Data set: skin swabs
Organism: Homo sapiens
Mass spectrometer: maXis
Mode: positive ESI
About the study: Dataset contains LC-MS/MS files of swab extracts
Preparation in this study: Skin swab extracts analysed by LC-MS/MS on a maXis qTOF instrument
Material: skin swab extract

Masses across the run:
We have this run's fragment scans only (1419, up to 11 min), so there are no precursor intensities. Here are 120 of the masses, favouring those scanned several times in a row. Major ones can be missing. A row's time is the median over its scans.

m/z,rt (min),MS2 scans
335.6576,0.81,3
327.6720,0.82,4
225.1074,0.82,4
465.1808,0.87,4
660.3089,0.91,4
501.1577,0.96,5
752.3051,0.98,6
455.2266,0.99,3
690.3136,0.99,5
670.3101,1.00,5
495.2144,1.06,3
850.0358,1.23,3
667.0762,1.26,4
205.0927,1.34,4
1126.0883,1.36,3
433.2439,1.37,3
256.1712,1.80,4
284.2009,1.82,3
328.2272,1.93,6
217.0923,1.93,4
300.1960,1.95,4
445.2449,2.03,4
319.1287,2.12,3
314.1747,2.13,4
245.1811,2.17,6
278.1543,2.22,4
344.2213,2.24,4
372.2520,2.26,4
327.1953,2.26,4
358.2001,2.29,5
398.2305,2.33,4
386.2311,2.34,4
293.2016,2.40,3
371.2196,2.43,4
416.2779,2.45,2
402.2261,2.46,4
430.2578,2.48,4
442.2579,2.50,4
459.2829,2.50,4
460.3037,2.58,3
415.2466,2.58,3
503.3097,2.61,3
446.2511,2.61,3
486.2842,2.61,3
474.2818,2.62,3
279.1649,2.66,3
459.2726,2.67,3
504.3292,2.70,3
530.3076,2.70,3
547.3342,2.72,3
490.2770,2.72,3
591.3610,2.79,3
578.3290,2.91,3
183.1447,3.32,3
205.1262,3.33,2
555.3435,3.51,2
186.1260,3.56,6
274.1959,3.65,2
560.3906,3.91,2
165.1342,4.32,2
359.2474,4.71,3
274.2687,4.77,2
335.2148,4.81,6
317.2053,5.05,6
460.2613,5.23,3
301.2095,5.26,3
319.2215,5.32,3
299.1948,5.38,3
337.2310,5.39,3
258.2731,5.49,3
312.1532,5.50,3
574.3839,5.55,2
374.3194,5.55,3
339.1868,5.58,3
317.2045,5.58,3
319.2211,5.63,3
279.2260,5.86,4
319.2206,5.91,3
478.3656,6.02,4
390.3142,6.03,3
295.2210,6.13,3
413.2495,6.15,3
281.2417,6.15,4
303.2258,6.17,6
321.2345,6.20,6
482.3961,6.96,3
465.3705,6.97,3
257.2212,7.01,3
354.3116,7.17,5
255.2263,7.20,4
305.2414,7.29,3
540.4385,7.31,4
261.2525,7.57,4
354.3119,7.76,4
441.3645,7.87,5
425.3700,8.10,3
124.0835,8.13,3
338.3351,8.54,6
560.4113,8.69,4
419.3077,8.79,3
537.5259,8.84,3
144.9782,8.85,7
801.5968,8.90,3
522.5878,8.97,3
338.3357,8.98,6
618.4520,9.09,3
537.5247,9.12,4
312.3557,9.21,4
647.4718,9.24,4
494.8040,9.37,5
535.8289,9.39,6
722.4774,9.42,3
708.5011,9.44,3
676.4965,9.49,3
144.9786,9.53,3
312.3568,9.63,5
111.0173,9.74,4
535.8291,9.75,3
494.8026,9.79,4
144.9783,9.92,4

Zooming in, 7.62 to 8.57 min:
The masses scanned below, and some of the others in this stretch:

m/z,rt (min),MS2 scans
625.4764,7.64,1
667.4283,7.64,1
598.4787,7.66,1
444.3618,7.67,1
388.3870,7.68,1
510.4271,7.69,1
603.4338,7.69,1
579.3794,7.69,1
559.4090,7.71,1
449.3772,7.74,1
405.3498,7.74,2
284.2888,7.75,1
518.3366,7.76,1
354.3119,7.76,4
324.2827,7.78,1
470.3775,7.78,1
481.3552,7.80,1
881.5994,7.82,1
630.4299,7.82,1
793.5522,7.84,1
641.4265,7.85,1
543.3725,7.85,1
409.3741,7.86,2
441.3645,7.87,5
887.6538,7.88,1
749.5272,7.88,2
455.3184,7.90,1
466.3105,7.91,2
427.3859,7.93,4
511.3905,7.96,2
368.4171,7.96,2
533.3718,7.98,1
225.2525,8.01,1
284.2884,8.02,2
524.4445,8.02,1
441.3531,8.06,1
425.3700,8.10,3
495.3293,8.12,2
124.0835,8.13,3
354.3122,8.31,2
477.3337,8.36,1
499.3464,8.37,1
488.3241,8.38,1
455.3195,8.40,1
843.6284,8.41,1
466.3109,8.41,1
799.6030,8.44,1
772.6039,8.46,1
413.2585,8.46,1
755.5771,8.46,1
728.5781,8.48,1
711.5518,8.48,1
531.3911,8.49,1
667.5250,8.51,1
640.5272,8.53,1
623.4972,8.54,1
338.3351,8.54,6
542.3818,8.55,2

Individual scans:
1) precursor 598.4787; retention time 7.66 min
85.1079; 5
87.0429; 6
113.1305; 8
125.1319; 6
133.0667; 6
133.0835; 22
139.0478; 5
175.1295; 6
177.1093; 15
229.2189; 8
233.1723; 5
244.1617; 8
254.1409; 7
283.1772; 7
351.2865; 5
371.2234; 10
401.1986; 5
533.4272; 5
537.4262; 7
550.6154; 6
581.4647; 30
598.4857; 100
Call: Small ions: 125.1319 C9H17+, 113.1305 C8H17+, 87.0429 C4H7O2+. No formula scored well. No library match.

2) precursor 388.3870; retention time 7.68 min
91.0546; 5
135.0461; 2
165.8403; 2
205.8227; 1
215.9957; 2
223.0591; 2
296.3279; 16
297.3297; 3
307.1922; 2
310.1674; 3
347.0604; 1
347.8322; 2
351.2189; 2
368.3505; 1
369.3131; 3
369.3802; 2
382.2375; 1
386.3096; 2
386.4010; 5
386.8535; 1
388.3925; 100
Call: Tentative composition C25H51NNa+. Another ion of the same compound would help confirm this.

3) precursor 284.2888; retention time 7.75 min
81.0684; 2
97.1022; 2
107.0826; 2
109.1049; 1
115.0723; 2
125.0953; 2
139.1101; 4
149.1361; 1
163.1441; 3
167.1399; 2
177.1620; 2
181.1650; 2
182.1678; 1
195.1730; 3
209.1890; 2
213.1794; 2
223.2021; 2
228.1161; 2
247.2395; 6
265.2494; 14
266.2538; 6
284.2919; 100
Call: No formula scored well. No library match.

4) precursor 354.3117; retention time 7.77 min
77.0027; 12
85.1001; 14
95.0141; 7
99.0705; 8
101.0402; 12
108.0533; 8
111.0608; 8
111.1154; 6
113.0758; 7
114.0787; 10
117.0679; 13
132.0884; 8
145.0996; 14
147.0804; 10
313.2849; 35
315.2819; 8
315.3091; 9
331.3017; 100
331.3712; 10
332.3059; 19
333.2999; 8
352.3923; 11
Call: Small ions: 111.1154 C8H15+, 85.1001 C6H13+. No formula scored well. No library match.

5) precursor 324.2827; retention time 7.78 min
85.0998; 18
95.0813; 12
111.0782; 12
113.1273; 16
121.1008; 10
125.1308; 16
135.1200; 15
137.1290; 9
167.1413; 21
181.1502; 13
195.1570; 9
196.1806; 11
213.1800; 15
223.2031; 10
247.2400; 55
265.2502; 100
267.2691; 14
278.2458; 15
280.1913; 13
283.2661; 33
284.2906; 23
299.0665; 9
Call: Small ions: 85.0998 C6H13+. No formula scored well. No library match.

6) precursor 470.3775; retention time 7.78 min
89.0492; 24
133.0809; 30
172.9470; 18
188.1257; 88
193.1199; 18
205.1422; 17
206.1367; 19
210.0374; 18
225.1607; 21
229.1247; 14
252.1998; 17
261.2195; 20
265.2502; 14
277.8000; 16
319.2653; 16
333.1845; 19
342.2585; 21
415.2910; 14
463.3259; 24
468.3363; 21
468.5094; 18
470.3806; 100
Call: Tentative composition C27H52NO5+. This scan alone may not settle the call. Some main peaks are unassigned, so the spectrum may be mixed.

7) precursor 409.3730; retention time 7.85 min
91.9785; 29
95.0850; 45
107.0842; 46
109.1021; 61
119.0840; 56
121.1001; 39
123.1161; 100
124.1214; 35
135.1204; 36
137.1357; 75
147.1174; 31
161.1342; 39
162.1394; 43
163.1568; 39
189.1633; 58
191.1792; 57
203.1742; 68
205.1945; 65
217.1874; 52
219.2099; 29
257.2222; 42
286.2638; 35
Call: Small ions: 163.1568 C6H19N4O+, 109.1021 C8H13+. No formula scored well. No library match.

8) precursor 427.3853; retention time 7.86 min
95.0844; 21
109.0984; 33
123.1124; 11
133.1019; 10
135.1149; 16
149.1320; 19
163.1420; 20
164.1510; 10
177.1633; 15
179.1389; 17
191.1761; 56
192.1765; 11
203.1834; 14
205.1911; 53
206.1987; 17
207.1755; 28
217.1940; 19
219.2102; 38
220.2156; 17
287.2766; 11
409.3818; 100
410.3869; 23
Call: Small ions: 163.1420 C7H19N2O2+. Tentative formulas, best first: C25H51N2O3+ 0.19. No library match.

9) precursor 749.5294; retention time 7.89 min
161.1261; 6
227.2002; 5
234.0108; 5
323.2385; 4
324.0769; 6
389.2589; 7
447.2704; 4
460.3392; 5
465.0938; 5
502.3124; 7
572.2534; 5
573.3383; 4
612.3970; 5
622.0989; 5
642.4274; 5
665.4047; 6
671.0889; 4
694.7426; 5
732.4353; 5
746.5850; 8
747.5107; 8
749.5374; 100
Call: Tentative composition C38H78NaO12+. Another ion of the same compound would help confirm this.

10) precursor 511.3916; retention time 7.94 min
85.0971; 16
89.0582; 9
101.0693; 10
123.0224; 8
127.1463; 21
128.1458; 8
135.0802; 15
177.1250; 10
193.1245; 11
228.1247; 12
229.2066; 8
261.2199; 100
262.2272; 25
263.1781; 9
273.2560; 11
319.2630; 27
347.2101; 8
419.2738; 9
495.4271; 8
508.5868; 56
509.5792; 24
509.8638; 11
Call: Small ions: 127.1463 C9H19+, 101.0693 C4H9N2O+, 89.0582 C4H9O2+. No formula scored well. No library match.

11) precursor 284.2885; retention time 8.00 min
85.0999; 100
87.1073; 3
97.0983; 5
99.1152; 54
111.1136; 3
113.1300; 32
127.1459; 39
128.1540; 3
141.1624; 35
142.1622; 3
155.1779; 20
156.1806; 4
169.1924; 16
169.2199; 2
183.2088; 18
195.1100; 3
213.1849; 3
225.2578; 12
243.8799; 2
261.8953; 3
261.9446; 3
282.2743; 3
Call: No formula scored well. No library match.

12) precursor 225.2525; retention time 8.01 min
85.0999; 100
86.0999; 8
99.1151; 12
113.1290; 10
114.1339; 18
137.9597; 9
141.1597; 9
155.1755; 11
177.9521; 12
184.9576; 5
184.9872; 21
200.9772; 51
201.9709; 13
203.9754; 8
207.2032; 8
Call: No formula scored well. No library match.

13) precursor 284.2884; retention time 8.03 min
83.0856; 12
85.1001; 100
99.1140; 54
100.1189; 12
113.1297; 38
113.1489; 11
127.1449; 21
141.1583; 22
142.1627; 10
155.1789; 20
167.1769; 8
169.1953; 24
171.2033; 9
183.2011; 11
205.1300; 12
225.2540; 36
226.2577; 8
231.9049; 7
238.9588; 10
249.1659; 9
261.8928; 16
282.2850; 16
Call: Small ions: 83.0856 C6H11+. No formula scored well. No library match.

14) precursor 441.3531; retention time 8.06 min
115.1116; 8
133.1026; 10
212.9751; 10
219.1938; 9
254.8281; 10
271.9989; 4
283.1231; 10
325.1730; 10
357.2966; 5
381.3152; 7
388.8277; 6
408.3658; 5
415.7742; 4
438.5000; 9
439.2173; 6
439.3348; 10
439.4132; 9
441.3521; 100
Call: Tentative composition C24H50NaO5+. Another ion of the same compound would help confirm this.

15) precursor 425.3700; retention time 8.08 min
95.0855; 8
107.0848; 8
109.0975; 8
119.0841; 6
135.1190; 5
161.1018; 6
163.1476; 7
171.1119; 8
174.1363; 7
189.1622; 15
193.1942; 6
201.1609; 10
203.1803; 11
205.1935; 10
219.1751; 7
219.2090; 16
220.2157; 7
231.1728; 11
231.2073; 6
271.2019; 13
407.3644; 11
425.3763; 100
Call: Tentative formulas, best first: C25H49N2O3+ 0.20. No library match.

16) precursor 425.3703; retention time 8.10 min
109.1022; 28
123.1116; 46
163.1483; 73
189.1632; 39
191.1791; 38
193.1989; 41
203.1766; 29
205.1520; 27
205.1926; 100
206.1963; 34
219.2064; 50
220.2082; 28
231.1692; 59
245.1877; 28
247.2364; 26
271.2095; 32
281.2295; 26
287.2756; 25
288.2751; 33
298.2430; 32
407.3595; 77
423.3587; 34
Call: Precursor loses H2O to 407.3595. Tentative formulas, best first: C25H49N2O3+ 0.81. If right, neutral C25H48N2O3, [M+H]+. If C25H49N2O3+: assigned product ions: 407.3595 C25H47N2O2+, 247.2364 C13H31N2O2+, 245.1877 C12H25N2O3+, 231.1692 C11H23N2O3+, 220.2082 C15H26N+, 219.2064 C11H27N2O2+, 205.1520 C9H21N2O3+, 203.1766 C10H23N2O2+, 191.1791 C14H23+, 189.1632 C14H21+, 163.1483 C12H19+, 109.1022 C8H13+. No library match.

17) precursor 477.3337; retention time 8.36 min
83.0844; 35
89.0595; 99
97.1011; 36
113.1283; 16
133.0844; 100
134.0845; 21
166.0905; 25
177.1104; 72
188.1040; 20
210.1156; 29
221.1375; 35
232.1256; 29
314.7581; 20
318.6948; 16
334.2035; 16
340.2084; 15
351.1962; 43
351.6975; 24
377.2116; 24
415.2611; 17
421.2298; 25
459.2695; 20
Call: Small ions: 97.1011 C7H13+, 89.0595 C4H9O2+, 83.0844 C6H11+. Commonly read as 89.0595 (polyethylene glycol unit), though other structures fit. Tentative formulas, best first: C25H50O6P+ 0.16. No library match.

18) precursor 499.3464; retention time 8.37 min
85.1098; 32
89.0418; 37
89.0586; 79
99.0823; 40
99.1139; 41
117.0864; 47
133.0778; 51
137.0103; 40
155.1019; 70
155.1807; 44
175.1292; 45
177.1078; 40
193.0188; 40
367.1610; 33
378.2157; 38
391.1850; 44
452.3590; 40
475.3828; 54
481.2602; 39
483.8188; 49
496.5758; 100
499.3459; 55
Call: Small ions: 155.1807 C11H23+, 89.0586 C4H9O2+. Commonly read as 89.0586 (polyethylene glycol unit), though other structures fit. No formula scored well. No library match.

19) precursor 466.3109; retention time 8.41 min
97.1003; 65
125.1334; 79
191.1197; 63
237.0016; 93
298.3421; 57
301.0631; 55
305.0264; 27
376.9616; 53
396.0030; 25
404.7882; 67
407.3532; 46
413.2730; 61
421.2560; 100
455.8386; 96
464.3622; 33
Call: Precursor loses C2H7N to 421.2560. Small ions: 125.1334 C9H17+, 97.1003 C7H13+. No formula scored well. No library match.

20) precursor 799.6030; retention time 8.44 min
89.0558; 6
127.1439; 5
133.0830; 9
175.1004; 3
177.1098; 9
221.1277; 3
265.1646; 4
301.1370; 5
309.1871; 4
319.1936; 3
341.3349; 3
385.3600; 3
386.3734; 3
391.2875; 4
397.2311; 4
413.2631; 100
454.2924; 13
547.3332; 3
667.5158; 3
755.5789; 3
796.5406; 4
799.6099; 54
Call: Tentative composition C42H87O13+. Another ion of the same compound would help confirm this. Some main peaks are unassigned, so the spectrum may be mixed.

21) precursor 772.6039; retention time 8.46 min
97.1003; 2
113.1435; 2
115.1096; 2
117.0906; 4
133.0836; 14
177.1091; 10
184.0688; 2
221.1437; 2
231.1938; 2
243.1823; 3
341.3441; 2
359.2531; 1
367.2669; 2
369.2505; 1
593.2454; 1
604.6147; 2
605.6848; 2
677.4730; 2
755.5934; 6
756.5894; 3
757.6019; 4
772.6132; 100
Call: Tentative composition C40H86NO12+. This scan alone may not settle the call.

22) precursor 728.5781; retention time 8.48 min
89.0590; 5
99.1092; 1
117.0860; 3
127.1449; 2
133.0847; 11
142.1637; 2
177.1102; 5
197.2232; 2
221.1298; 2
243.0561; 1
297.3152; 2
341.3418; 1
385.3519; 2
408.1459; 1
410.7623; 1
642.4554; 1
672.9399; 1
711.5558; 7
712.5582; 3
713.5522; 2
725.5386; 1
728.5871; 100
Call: Tentative composition C38H82NO11+. This scan alone may not settle the call.
Annotated peaks: 728.5871 C38H82NO11+ precursor; 711.5558 C38H79O11+ loss of NH3; 341.3418 C22H45O2+; 297.3152 C20H41O+; 221.1298 C17H17+

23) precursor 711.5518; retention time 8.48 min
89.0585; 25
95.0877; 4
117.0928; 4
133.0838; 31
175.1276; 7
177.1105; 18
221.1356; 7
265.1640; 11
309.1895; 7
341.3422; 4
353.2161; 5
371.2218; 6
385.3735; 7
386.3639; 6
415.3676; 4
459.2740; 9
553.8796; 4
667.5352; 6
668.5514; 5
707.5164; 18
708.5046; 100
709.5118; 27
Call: Tentative composition C38H79O11+. This scan alone may not settle the call. Some main peaks are unassigned, so the spectrum may be mixed.

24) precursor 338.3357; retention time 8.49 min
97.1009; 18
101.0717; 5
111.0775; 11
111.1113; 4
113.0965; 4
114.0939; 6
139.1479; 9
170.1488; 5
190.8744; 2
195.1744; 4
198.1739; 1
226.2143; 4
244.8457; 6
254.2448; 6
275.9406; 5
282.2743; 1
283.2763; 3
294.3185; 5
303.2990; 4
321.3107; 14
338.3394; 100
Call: Precursor loses NH3 to 321.3107, H2O + NH3 to 303.2990. Small ions: 101.0717 C4H9N2O+, 97.1009 C7H13+. No formula scored well. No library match.

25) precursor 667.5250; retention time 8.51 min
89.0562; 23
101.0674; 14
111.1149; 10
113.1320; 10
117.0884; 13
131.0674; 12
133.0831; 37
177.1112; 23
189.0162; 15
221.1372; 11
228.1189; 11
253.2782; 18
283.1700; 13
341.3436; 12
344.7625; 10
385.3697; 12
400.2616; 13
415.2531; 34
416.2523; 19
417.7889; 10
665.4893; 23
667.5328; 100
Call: Small ions: 113.1320 C8H17+, 111.1149 C8H15+. No formula scored well. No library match.

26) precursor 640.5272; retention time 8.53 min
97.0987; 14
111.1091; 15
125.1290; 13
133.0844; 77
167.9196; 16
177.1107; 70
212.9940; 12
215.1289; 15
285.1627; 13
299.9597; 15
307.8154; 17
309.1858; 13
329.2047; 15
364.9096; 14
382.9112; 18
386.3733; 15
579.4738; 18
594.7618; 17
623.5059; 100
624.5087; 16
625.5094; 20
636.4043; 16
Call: Tentative composition C34H74NO9+. This scan alone may not settle the call.

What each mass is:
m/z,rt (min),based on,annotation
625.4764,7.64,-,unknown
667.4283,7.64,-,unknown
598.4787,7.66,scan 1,unknown
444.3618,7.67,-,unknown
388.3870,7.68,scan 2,tentatively C25H51NNa+
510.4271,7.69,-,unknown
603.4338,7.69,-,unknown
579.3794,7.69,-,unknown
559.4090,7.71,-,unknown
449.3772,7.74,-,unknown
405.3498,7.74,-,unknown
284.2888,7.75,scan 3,unknown
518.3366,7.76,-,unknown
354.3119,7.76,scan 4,unknown
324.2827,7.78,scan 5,unknown
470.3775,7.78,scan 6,tentatively C27H52NO5+ (the spectrum may be mixed)
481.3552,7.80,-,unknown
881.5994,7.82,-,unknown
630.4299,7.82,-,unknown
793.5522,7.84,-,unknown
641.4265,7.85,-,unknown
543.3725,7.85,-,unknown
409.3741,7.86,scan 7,unknown
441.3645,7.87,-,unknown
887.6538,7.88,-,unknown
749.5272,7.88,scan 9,tentatively C38H78NaO12+
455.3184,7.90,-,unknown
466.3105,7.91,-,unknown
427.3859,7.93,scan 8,unknown
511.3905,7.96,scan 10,unknown
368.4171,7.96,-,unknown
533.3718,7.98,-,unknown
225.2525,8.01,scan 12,unknown
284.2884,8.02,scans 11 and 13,unknown
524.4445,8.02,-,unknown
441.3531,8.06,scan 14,tentatively C24H50NaO5+
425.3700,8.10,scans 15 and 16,unknown
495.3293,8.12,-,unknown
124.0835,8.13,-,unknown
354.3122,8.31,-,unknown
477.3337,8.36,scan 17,unknown
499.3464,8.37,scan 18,unknown
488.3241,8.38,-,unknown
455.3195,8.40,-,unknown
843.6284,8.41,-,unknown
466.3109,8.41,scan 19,unknown
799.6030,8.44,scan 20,tentatively C42H87O13+ (the spectrum may be mixed)
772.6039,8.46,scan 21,tentatively C40H86NO12+
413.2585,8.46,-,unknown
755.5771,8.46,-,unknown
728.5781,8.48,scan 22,tentatively C38H82NO11+
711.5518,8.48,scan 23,tentatively C38H79O11+ (the spectrum may be mixed)
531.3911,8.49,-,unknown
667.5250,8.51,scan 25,unknown
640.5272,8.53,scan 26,tentatively C34H74NO9+
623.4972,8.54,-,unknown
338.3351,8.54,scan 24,unknown
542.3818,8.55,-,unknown